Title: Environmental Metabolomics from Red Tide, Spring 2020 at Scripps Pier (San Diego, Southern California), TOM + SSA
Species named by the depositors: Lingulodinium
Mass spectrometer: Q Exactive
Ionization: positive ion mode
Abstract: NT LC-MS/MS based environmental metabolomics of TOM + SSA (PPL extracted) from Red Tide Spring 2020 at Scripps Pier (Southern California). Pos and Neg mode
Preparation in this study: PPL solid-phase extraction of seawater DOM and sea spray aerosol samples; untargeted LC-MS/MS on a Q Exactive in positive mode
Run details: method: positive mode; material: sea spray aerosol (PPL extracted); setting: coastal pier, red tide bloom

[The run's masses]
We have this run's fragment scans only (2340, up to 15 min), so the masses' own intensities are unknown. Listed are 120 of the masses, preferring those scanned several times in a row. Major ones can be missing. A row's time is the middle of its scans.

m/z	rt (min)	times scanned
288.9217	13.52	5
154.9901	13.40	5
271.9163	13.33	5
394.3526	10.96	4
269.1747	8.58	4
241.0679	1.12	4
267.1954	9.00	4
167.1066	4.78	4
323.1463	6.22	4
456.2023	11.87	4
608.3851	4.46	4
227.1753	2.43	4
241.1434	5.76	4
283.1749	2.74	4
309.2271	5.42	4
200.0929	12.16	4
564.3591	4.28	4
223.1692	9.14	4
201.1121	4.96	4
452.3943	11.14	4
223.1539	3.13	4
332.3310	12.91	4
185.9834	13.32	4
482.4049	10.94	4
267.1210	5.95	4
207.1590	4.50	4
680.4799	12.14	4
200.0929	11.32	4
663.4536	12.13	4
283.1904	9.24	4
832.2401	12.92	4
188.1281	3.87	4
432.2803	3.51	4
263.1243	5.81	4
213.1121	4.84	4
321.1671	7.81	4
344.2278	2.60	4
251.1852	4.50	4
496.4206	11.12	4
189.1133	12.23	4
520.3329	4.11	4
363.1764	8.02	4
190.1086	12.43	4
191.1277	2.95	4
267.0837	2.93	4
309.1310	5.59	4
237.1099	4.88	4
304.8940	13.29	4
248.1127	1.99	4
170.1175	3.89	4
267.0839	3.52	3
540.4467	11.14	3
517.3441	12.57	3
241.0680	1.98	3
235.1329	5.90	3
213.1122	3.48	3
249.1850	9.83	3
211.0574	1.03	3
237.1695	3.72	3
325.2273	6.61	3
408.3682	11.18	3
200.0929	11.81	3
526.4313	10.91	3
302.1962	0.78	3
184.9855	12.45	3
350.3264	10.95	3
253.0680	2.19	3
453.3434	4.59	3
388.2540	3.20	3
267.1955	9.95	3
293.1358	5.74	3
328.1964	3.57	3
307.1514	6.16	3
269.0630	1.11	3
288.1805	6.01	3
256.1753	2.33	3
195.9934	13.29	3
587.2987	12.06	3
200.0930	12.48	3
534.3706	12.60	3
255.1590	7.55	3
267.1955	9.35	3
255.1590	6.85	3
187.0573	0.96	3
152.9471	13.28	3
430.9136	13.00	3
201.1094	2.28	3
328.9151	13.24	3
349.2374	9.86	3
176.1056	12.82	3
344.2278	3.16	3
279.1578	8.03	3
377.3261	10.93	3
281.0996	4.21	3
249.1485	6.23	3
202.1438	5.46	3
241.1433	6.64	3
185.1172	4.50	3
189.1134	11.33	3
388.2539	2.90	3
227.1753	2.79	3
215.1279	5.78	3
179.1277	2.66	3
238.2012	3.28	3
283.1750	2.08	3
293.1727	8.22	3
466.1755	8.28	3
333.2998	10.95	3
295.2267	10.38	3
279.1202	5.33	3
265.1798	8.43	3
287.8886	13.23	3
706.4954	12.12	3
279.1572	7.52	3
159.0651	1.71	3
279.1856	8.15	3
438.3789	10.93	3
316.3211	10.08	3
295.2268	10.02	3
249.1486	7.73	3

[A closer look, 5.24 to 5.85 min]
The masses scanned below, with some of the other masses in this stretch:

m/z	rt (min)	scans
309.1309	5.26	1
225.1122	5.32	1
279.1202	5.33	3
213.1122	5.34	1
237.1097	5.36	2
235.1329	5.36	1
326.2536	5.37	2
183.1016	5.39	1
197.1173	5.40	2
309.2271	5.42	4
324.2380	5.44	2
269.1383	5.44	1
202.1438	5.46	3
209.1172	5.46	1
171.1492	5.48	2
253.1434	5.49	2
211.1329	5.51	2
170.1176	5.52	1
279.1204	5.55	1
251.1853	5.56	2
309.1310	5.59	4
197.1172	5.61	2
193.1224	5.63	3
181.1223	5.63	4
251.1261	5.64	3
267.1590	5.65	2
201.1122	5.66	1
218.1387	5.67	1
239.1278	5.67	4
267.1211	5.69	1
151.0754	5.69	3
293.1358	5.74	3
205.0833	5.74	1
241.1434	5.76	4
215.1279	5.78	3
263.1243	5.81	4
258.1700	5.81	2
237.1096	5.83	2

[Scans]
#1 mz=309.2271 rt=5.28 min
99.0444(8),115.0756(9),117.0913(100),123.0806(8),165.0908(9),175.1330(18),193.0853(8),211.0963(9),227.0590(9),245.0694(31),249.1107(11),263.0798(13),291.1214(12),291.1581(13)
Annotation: Ion C15H33O6+, likely [M+H]+ of C15H32O6; structure open. Likely class: Organooxygen compounds.
Possible structures for C15H32O6 [M+H]+ (probability):
  OCCCOCCCOCCCOCCCOCCCO: 0.09
  PPG (5), CC(O)COC(C)COC(C)COC(C)COC(C)CO: 0.06
  not listed: 0.85
Assigned peaks:
  175.1330 = C9H19O3+ loss of C6H14O3
  165.0908 = C10H13O2+
  117.0913 = C6H13O2+ loss of C9H20O4
  115.0756 = C6H11O2+
  99.0444 = C5H7O2+

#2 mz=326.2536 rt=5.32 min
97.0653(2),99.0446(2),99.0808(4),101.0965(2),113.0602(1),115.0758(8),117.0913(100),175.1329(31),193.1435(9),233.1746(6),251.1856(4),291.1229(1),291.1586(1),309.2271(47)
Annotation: Elutes with scan 1, and the two masses fit one molecule, C15H32O6, as [M+H]+ there and [M+NH4]+ here. [M+NH4]+ of C15H32O6; a weak lead is PPG (5), CC(O)COC(C)COC(C)COC(C)COC(C)CO or something close to it. Likely class: Organooxygen compounds.
Possible structures for C15H32O6 [M+NH4]+ (probability):
  PPG (5), CC(O)COC(C)COC(C)COC(C)COC(C)CO: 0.33
  OCCCOCCCOCCCOCCCOCCCO: 0.22
  CC(O)COCC(C)OCC(C)OCC(C)OCC(C)O (in silico): 0.06
  CC(O)COC(C)COCC(C)OCC(C)OCC(C)O: 0.04
  CC(O)COCC(C)OC(C)COCC(C)OC(C)CO: 0.03
  not listed: 0.32
Assigned peaks:
  309.2271 = C15H33O6+ loss of NH3
  251.1856 = C12H27O5+ loss of C3H9NO
  233.1746 = C12H25O4+
  193.1435 = C9H21O4+ loss of C6H15NO2
  175.1329 = C9H19O3+
  117.0913 = C6H13O2+
  115.0758 = C6H11O2+

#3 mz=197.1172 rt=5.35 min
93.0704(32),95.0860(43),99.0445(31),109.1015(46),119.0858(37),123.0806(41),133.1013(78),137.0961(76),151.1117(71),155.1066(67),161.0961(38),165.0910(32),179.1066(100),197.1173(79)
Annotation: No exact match. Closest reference: 5-(6-Methyl-6-hydroxyheptyl)furan-2(5H)-one, CC(C)(O)CCCCCC1C=CC(=O)O1 ([M+H-H2O]+ 195.1380), shifted by +1.9793 (+O -CH2). 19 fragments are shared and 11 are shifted. That gives C11H17O3+. The scaffold is a hypothesis.
Assigned peaks:
  197.1173 = precursor
  179.1066 = C11H15O2+ loss of H2O
  161.0961 = C11H13O+ loss of 2 H2O
  151.1117 = C10H15O+ loss of CH2O2
  119.0858 = C9H11+ loss of C2H6O3
  109.1015 = C8H13+ loss of C3H4O3
  99.0445 = C5H7O2+ loss of C6H10O
  95.0860 = C7H11+ loss of C4H6O3
  93.0704 = C7H9+ loss of C4H8O3

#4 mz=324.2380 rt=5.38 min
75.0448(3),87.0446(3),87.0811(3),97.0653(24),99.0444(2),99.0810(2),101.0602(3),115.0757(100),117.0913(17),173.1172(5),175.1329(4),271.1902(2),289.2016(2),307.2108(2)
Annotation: Ion C15H34NO6+, likely [M+NH4]+ of C15H30O6; structure open.
Assigned peaks:
  173.1172 = C9H17O3+
  117.0913 = C6H13O2+
  115.0757 = C6H11O2+
  97.0653 = C6H9O+

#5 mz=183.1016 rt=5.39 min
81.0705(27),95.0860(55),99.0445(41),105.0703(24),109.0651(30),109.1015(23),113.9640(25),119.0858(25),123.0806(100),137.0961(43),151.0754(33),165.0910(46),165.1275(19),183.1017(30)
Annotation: Ion C10H15O3+, likely [M+H]+ of C10H14O3; structure open.
Assigned peaks:
  183.1017 = precursor
  165.0910 = C10H13O2+ loss of H2O
  151.0754 = C9H11O2+ loss of CH4O
  119.0858 = C9H11+ loss of CH2O2 + H2O
  109.1015 = C8H13+ loss of C2H2O3
  109.0651 = C7H9O+ loss of C3H6O2
  105.0703 = C8H9+ loss of C2H6O3
  99.0445 = C5H7O2+ loss of C5H8O
  95.0860 = C7H11+ loss of C3H4O3
  81.0705 = C6H9+ loss of C4H6O3

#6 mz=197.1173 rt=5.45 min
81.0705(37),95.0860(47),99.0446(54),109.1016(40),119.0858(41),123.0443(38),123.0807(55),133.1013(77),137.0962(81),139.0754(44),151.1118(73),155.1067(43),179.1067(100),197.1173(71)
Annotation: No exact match. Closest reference: 5-(6-Methyl-6-hydroxyheptyl)furan-2(5H)-one, CC(C)(O)CCCCCC1C=CC(=O)O1 ([M+H-H2O]+ 195.1380), shifted by +1.9793 (+O -CH2). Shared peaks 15, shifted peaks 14. That gives C11H17O3+. The scaffold is a hypothesis.
Assigned peaks:
  197.1173 = precursor
  179.1067 = C11H15O2+ loss of H2O
  151.1118 = C10H15O+ loss of CH2O2
  139.0754 = C8H11O2+ loss of C3H6O
  123.0443 = C7H7O2+ loss of C4H10O
  119.0858 = C9H11+ loss of C2H6O3
  109.1016 = C8H13+ loss of C3H4O3
  99.0446 = C5H7O2+ loss of C6H10O
  95.0860 = C7H11+ loss of C4H6O3
  81.0705 = C6H9+ loss of C5H8O3

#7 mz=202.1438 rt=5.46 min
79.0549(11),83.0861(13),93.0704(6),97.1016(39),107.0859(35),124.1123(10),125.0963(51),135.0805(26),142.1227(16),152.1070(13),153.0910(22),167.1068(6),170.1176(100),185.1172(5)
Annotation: Ion C10H20NO3+, likely [M+H]+ of C10H19NO3; structure open. Likely class: Fatty Acyls.
Possible structures for C10H19NO3 [M+H]+ (probability):
  methyl 9-amino-9-oxononanoate, COC(=O)CCCCCCCC(N)=O: 0.42
  10-amino-10-oxodecanoic acid, NC(=O)CCCCCCCCC(=O)O: 0.03
  8-amino-3,6-dimethyl-8-oxooctanoic acid, CC(CCC(C)CC(=O)O)CC(N)=O: 0.03
  not listed: 0.52
Assigned peaks:
  185.1172 = C10H17O3+ loss of NH3
  170.1176 = C9H16NO2+ loss of CH4O
  167.1068 = C10H15O2+ loss of H2O + NH3
  153.0910 = C9H13O2+
  152.1070 = C9H14NO+
  142.1227 = C8H16NO+ loss of C2H4O2
  125.0963 = C8H13O+ loss of C2H7NO2
  124.1123 = C8H14N+ loss of C2H6O3
  107.0859 = C8H11+
  97.1016 = C7H13+ loss of C3H7NO3
  93.0704 = C7H9+
  83.0861 = C6H11+ loss of C4H9NO3
  79.0549 = C6H7+

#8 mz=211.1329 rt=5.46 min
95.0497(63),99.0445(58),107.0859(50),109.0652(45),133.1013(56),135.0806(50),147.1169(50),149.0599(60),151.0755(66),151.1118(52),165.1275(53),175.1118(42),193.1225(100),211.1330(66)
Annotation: Ion formula C12H19O3+; adduct and structure open.
Assigned peaks:
  211.1330 = precursor
  193.1225 = C12H17O2+ loss of H2O
  175.1118 = C12H15O+ loss of 2 H2O
  165.1275 = C11H17O+ loss of CH2O2
  151.1118 = C10H15O+ loss of C2H4O2
  151.0755 = C9H11O2+ loss of C3H8O
  149.0599 = C9H9O2+
  147.1169 = C11H15+ loss of CH2O2 + H2O
  109.0652 = C7H9O+ loss of C5H10O2
  107.0859 = C8H11+ loss of C4H8O3
  99.0445 = C5H7O2+ loss of C7H12O
  95.0497 = C6H7O+ loss of C6H12O2

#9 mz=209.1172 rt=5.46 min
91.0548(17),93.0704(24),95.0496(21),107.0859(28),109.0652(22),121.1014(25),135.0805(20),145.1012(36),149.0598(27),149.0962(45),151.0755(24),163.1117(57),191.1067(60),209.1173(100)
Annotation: Ion formula C12H17O3+; adduct and structure open.
Assigned peaks:
  209.1173 = precursor
  191.1067 = C12H15O2+ loss of H2O
  163.1117 = C11H15O+ loss of CH2O2
  151.0755 = C9H11O2+ loss of C3H6O
  149.0962 = C10H13O+ loss of C2H4O2
  149.0598 = C9H9O2+ loss of C3H8O
  145.1012 = C11H13+ loss of CH2O2 + H2O
  109.0652 = C7H9O+ loss of C5H8O2
  107.0859 = C8H11+ loss of C4H6O3
  95.0496 = C6H7O+ loss of C6H10O2
  93.0704 = C7H9+ loss of C5H8O3
  91.0548 = C7H7+ loss of C5H10O3

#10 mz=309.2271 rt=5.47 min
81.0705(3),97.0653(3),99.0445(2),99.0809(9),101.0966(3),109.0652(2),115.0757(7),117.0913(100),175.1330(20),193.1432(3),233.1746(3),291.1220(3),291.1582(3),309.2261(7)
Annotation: Comes out with scan 2, and together they fit one molecule, C15H32O6, as [M+NH4]+ there and [M+H]+ here. So this ion is probably C15H33O6+.
Possible structures for C15H32O6 [M+H]+ (probability):
  PPG (5), CC(O)COC(C)COC(C)COC(C)COC(C)CO: 0.20
  OCCCOCCCOCCCOCCCOCCCO: 0.10
  CC(O)COCC(C)OC(C)COCC(C)OC(C)CO: 0.08
  CC(O)COC(C)COCC(C)OCC(C)OCC(C)O: 0.05
  CC(O)COCC(C)OCC(C)OCC(C)OCC(C)O (in silico): 0.03
  not listed: 0.54
Assigned peaks:
  309.2261 = precursor
  175.1330 = C9H19O3+ loss of C6H14O3
  117.0913 = C6H13O2+ loss of C9H20O4
  115.0757 = C6H11O2+
  99.0809 = C6H11O+

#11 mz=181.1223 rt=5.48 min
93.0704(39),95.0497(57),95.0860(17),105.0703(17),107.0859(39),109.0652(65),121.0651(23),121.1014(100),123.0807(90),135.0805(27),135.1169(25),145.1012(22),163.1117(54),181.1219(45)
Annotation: Ion formula C11H17O2+; adduct and structure open.
Assigned peaks:
  181.1219 = precursor
  163.1117 = C11H15O+ loss of H2O
  145.1012 = C11H13+ loss of 2 H2O
  135.1169 = C10H15+ loss of CH2O2
  121.0651 = C8H9O+ loss of C3H8O
  109.0652 = C7H9O+ loss of C4H8O
  107.0859 = C8H11+ loss of C3H6O2
  105.0703 = C8H9+ loss of C3H8O2
  95.0860 = C7H11+ loss of C4H6O2
  95.0497 = C6H7O+ loss of C5H10O
  93.0704 = C7H9+ loss of C4H8O2

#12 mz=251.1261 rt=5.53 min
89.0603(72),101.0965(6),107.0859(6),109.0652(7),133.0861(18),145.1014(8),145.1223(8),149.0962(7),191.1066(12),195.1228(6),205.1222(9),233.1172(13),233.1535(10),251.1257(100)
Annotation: Ion C12H20NaO4+, likely [M+Na]+ of C12H20O4; structure open.
Assigned peaks:
  251.1257 = precursor
  191.1066 = C12H15O2+
  149.0962 = C10H13O+
  145.1223 = C8H17O2+ loss of C4H3NaO2
  145.1014 = C11H13+
  109.0652 = C7H9O+ loss of C5H11NaO3
  107.0859 = C8H11+ loss of C4H9NaO4
  101.0965 = C6H13O+ loss of C6H7NaO3
  89.0603 = C4H9O2+ loss of C8H11NaO2

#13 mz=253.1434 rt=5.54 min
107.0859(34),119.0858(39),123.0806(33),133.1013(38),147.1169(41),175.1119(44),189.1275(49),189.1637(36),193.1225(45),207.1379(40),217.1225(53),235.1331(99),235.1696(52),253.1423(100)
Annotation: Precursor loses H2O to 235.1331, 2 H2O to 217.1225, C2H4O2 to 193.1225, CH2O2 + H2O to 189.1275. Low-mass fragments fit 147.1169 C11H15+, 119.0858 C9H11+, 107.0859 C8H11+.

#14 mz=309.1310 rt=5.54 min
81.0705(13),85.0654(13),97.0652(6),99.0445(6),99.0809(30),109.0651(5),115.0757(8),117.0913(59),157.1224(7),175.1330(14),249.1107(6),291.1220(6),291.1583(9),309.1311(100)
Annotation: Ion C14H22NaO6+, likely [M+Na]+ of C14H22O6; structure open.
Assigned peaks:
  309.1311 = precursor
  291.1220 = C14H20NaO5+ loss of H2O
  249.1107 = C12H18NaO4+ loss of C2H4O2
  175.1330 = C9H19O3+ loss of C5H3NaO3
  157.1224 = C9H17O2+ loss of C5H5NaO4
  117.0913 = C6H13O2+ loss of C8H9NaO4
  115.0757 = C6H11O2+ loss of C8H11NaO4
  109.0651 = C7H9O+
  99.0809 = C6H11O+
  99.0445 = C5H7O2+
  97.0652 = C6H9O+
  85.0654 = C5H9O+
  81.0705 = C6H9+

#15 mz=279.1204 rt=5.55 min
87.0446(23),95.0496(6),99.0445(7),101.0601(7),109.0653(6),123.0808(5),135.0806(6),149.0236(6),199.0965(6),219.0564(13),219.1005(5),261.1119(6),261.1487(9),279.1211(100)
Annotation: Best ion formula, uncertain: C13H20NaO5+.
Assigned peaks:
  279.1211 = precursor
  219.1005 = C11H16NaO3+ loss of C2H4O2
  199.0965 = C10H15O4+ loss of C3H5NaO
  149.0236 = C8H5O3+
  109.0653 = C7H9O+ loss of C6H11NaO4
  101.0601 = C5H9O2+ loss of C8H11NaO3
  99.0445 = C5H7O2+ loss of C8H13NaO3
  95.0496 = C6H7O+ loss of C7H13NaO4
  87.0446 = C4H7O2+ loss of C9H13NaO3

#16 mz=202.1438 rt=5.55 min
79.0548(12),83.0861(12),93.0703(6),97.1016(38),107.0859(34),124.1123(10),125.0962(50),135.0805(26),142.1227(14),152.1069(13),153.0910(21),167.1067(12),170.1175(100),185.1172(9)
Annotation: Ion C10H20NO3+, likely [M+H]+ of C10H19NO3; structure open. Likely class: Fatty Acyls.
Possible structures for C10H19NO3 [M+H]+ (probability):
  methyl 9-amino-9-oxononanoate, COC(=O)CCCCCCCC(N)=O: 0.42
  10-amino-10-oxodecanoic acid, NC(=O)CCCCCCCCC(=O)O: 0.03
  8-amino-3,6-dimethyl-8-oxooctanoic acid, CC(CCC(C)CC(=O)O)CC(N)=O: 0.03
  not listed: 0.52
Assigned peaks:
  185.1172 = C10H17O3+ loss of NH3
  170.1175 = C9H16NO2+ loss of CH4O
  167.1067 = C10H15O2+ loss of H2O + NH3
  153.0910 = C9H13O2+
  152.1069 = C9H14NO+
  142.1227 = C8H16NO+ loss of C2H4O2
  125.0962 = C8H13O+ loss of C2H7NO2
  124.1123 = C8H14N+ loss of C2H6O3
  107.0859 = C8H11+
  97.1016 = C7H13+ loss of C3H7NO3
  93.0703 = C7H9+
  83.0861 = C6H11+ loss of C4H9NO3
  79.0548 = C6H7+

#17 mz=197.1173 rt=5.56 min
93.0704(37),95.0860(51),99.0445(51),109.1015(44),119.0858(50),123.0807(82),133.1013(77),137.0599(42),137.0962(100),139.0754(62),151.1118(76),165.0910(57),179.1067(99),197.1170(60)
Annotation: Level 3: related to the [M+H-H2O]+ ion of 5-(6-Methyl-6-hydroxyheptyl)furan-2(5H)-one, CC(C)(O)CCCCCC1C=CC(=O)O1, with +O -CH2 (+1.9793 Da). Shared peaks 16, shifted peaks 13. That gives C11H17O3+. The formula is firmer than the structure.
Assigned peaks:
  197.1170 = precursor
  179.1067 = C11H15O2+ loss of H2O
  151.1118 = C10H15O+ loss of CH2O2
  139.0754 = C8H11O2+ loss of C3H6O
  137.0599 = C8H9O2+ loss of C3H8O
  119.0858 = C9H11+ loss of C2H6O3
  109.1015 = C8H13+ loss of C3H4O3
  99.0445 = C5H7O2+ loss of C6H10O
  95.0860 = C7H11+ loss of C4H6O3
  93.0704 = C7H9+ loss of C4H8O3

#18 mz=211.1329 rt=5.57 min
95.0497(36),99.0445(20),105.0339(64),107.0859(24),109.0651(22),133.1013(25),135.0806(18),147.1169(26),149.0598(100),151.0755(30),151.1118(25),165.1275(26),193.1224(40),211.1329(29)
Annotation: Ion formula C12H19O3+; adduct and structure open.
Assigned peaks:
  211.1329 = precursor
  193.1224 = C12H17O2+ loss of H2O
  165.1275 = C11H17O+ loss of CH2O2
  151.1118 = C10H15O+ loss of C2H4O2
  151.0755 = C9H11O2+ loss of C3H8O
  149.0598 = C9H9O2+
  147.1169 = C11H15+ loss of CH2O2 + H2O
  109.0651 = C7H9O+ loss of C5H10O2
  107.0859 = C8H11+ loss of C4H8O3
  105.0339 = C7H5O+
  99.0445 = C5H7O2+ loss of C7H12O
  95.0497 = C6H7O+ loss of C6H12O2

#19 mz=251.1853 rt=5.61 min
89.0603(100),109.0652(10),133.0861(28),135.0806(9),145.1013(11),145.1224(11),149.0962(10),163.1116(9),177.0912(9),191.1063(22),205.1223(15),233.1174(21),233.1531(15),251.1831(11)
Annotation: [M+H]+ of C12H26O5; a weak lead is Tetraethyleneglycol monobutyl ether, CCCCOCCOCCOCCOCCO or something close to it. Likely class: Organooxygen compounds.
Possible structures for C12H26O5 [M+H]+ (probability):
  Tetraethyleneglycol monobutyl ether, CCCCOCCOCCOCCOCCO: 0.41
  not listed: 0.59
Assigned peaks:
  251.1831 = precursor
  163.1116 = C11H15O+
  149.0962 = C10H13O+
  145.1224 = C8H17O2+ loss of C4H10O3
  109.0652 = C7H9O+
  89.0603 = C4H9O2+ loss of C8H18O3

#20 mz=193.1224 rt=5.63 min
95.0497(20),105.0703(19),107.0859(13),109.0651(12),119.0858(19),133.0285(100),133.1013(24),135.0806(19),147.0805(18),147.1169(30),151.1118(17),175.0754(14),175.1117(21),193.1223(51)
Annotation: Ion formula C12H17O2+; adduct and structure open.
Assigned peaks:
  193.1223 = precursor
  175.1117 = C12H15O+ loss of H2O
  151.1118 = C10H15O+ loss of C2H2O
  147.1169 = C11H15+ loss of CH2O2
  147.0805 = C10H11O+ loss of C2H6O
  119.0858 = C9H11+ loss of C3H6O2
  109.0651 = C7H9O+ loss of C5H8O
  107.0859 = C8H11+ loss of C4H6O2
  105.0703 = C8H9+ loss of C4H8O2
  95.0497 = C6H7O+ loss of C6H10O

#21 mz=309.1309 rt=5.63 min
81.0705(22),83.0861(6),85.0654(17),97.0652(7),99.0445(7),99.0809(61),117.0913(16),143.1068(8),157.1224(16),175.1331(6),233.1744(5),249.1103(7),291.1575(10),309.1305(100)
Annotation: Ion C14H22NaO6+, likely [M+Na]+ of C14H22O6; structure open.
Assigned peaks:
  309.1305 = precursor
  249.1103 = C12H18NaO4+ loss of C2H4O2
  175.1331 = C9H19O3+ loss of C5H3NaO3
  157.1224 = C9H17O2+ loss of C5H5NaO4
  143.1068 = C8H15O2+ loss of C6H7NaO4
  117.0913 = C6H13O2+ loss of C8H9NaO4
  99.0809 = C6H11O+
  99.0445 = C5H7O2+
  97.0652 = C6H9O+
  85.0654 = C5H9O+
  83.0861 = C6H11+
  81.0705 = C6H9+

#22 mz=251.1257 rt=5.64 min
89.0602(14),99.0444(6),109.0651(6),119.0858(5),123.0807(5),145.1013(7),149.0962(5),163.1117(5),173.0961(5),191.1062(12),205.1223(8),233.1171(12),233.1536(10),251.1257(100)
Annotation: Best ion formula, uncertain: C12H20NaO4+. A better scan would help confirm this.
Assigned peaks:
  251.1257 = precursor
  191.1062 = C12H15O2+
  173.0961 = C12H13O+
  163.1117 = C11H15O+
  149.0962 = C10H13O+
  145.1013 = C11H13+
  119.0858 = C9H11+
  109.0651 = C7H9O+ loss of C5H11NaO3
  99.0444 = C5H7O2+ loss of C7H13NaO2
  89.0602 = C4H9O2+ loss of C8H11NaO2

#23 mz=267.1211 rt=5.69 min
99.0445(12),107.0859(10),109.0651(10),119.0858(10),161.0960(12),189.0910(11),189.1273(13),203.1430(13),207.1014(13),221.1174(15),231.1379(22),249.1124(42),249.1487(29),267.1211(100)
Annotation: Ion formula C12H20NaO5+; adduct and structure open. This ion alone may not settle the call.
Assigned peaks:
  267.1211 = precursor
  207.1014 = C12H15O3+
  189.0910 = C12H13O2+
  161.0960 = C11H13O+
  119.0858 = C9H11+
  109.0651 = C7H9O+ loss of C5H11NaO4
  107.0859 = C8H11+ loss of C4H9NaO5
  99.0445 = C5H7O2+ loss of C7H13NaO3

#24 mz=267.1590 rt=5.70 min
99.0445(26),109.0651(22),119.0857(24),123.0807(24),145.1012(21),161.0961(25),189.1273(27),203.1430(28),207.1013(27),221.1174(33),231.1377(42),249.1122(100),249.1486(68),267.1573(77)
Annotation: Ion formula C15H23O4+; adduct and structure open.
Assigned peaks:
  267.1573 = precursor
  249.1486 = C15H21O3+ loss of H2O
  231.1377 = C15H19O2+ loss of 2 H2O
  221.1174 = C13H17O3+ loss of C2H6O
  207.1013 = C12H15O3+ loss of C3H8O
  203.1430 = C14H19O+ loss of CH2O2 + H2O
  189.1273 = C13H17O+ loss of C2H6O3
  161.0961 = C11H13O+ loss of C4H10O3
  145.1012 = C11H13+ loss of C4H10O4
  119.0857 = C9H11+ loss of C6H12O4
  109.0651 = C7H9O+ loss of C8H14O3
  99.0445 = C5H7O2+ loss of C10H16O2

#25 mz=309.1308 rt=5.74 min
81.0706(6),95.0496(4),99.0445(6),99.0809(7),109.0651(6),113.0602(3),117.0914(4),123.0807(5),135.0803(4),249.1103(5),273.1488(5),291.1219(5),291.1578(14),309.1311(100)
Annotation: Ion C14H22NaO6+, likely [M+Na]+ of C14H22O6; structure open. A better scan would help confirm this.
Assigned peaks:
  309.1311 = precursor
  291.1219 = C14H20NaO5+ loss of H2O
  249.1103 = C12H18NaO4+ loss of C2H4O2
  117.0914 = C6H13O2+ loss of C8H9NaO4
  113.0602 = C6H9O2+ loss of C8H13NaO4
  109.0651 = C7H9O+
  99.0809 = C6H11O+
  99.0445 = C5H7O2+
  95.0496 = C6H7O+
  81.0706 = C6H9+

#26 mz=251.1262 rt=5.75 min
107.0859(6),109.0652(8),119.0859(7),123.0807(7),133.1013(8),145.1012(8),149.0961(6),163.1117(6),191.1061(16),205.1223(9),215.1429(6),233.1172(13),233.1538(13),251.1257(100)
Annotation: Best ion formula, uncertain: C12H20NaO4+. A better scan would help confirm this.
Assigned peaks:
  251.1257 = precursor
  163.1117 = C11H15O+
  149.0961 = C10H13O+
  145.1012 = C11H13+
  119.0859 = C9H11+
  109.0652 = C7H9O+ loss of C5H11NaO3
  107.0859 = C8H11+ loss of C4H9NaO4

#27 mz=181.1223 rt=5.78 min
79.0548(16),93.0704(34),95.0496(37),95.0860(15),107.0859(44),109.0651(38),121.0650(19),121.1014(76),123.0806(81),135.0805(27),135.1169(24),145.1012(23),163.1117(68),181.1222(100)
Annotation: Ion formula C11H17O2+; adduct and structure open.
Assigned peaks:
  181.1222 = precursor
  163.1117 = C11H15O+ loss of H2O
  145.1012 = C11H13+ loss of 2 H2O
  135.1169 = C10H15+ loss of CH2O2
  121.0650 = C8H9O+ loss of C3H8O
  109.0651 = C7H9O+ loss of C4H8O
  107.0859 = C8H11+ loss of C3H6O2
  95.0860 = C7H11+ loss of C4H6O2
  95.0496 = C6H7O+ loss of C5H10O
  93.0704 = C7H9+ loss of C4H8O2
  79.0548 = C6H7+ loss of C5H10O2

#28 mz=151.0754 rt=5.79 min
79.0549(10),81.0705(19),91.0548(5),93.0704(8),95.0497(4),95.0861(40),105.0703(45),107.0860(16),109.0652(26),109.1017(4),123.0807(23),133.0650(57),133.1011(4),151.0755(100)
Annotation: Ion formula C9H11O2+; adduct and structure open.
Assigned peaks:
  151.0755 = precursor
  133.0650 = C9H9O+ loss of H2O
  109.0652 = C7H9O+ loss of C2H2O
  107.0860 = C8H11+ loss of CO2
  105.0703 = C8H9+ loss of CH2O2
  95.0861 = C7H11+ loss of C2O2
  95.0497 = C6H7O+ loss of C3H4O
  93.0704 = C7H9+ loss of C2H2O2
  91.0548 = C7H7+ loss of C2H4O2
  81.0705 = C6H9+ loss of C3H2O2
  79.0549 = C6H7+ loss of C3H4O2

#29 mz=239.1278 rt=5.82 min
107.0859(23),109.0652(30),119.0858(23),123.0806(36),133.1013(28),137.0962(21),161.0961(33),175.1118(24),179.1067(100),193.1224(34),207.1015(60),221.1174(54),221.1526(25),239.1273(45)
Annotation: Ion formula C13H19O4+; adduct and structure open.
Assigned peaks:
  239.1273 = precursor
  221.1174 = C13H17O3+ loss of H2O
  207.1015 = C12H15O3+ loss of CH4O
  193.1224 = C12H17O2+ loss of CH2O2
  179.1067 = C11H15O2+ loss of C2H4O2
  175.1118 = C12H15O+ loss of CH2O2 + H2O
  161.0961 = C11H13O+ loss of C2H6O3
  119.0858 = C9H11+ loss of C4H8O4
  109.0652 = C7H9O+ loss of C6H10O3
  107.0859 = C8H11+ loss of C5H8O4

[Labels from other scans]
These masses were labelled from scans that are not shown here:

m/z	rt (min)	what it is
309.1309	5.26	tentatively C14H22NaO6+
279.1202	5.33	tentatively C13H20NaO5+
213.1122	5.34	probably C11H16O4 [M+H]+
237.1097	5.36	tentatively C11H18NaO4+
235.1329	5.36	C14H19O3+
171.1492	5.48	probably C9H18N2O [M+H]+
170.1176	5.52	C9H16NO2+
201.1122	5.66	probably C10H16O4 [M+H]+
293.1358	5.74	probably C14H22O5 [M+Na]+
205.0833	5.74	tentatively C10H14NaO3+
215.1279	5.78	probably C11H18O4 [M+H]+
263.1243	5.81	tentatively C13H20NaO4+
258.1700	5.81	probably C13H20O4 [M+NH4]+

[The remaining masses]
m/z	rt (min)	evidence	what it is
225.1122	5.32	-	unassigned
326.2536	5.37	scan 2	tentatively PPG (5) or an isomer, C15H32O6 [M+NH4]+, usually a lab contaminant
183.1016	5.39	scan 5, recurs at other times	probably C10H14O3 [M+H]+ (perhaps background, or a peak's tail)
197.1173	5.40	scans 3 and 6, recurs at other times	C11H17O3+ (perhaps background, or a peak's tail)
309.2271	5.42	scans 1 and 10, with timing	probably [M+H]+ of the molecule that gives 326.2536 (tentatively PPG (5) or an isomer), usually a lab contaminant
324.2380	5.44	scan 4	probably C15H30O6 [M+NH4]+
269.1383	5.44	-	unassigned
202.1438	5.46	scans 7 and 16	probably C10H19NO3 [M+H]+
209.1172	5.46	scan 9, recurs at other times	C12H17O3+ (perhaps background, or a peak's tail)
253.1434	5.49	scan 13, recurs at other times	unassigned (perhaps background, or a peak's tail)
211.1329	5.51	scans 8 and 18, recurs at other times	C12H19O3+ (perhaps background, or a peak's tail)
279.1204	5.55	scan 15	tentatively C13H20NaO5+
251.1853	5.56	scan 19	tentatively Tetraethyleneglycol monobutyl ether or an isomer, C12H26O5 [M+H]+, usually a lab contaminant
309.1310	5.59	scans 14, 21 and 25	probably C14H22O6 [M+Na]+
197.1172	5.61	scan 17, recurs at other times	C11H17O3+ (perhaps background, or a peak's tail)
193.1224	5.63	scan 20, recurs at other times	C12H17O2+ (perhaps background, or a peak's tail)
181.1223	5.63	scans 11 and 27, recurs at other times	C11H17O2+ (perhaps background, or a peak's tail)
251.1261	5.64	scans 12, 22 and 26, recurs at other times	probably C12H20O4 [M+Na]+ (perhaps background, or a peak's tail)
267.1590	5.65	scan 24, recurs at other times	C15H23O4+ (perhaps background, or a peak's tail)
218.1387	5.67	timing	probably [M+NH4]+ of the molecule that gives 201.1122 (C10H16O4)
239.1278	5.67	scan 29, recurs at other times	C13H19O4+ (perhaps background, or a peak's tail)
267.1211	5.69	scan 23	probably C12H20NaO5+
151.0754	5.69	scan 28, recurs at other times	C9H11O2+ (perhaps background, or a peak's tail)
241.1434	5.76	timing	probably [M+H]+ of the molecule that gives 258.1700 (C13H20O4)
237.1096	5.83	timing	probably [M+Na]+ of the molecule that gives 215.1279 (C11H18O4)

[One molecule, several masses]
- At 5.37 min, 2 masses probably come from one molecule, tentatively PPG (5) or an isomer (C15H32O6), usually a lab contaminant: 326.2536 [M+NH4]+ and 309.2271 [M+H]+.
- At 5.66 min, 2 masses probably come from one molecule, C10H16O4: 201.1122 [M+H]+ and 218.1387 [M+NH4]+.
- At 5.78 min, 2 masses probably come from one molecule, C11H18O4: 215.1279 [M+H]+ and 237.1096 [M+Na]+.
- At 5.81 min, 2 masses probably come from one molecule, C13H20O4: 258.1700 [M+NH4]+ and 241.1434 [M+H]+.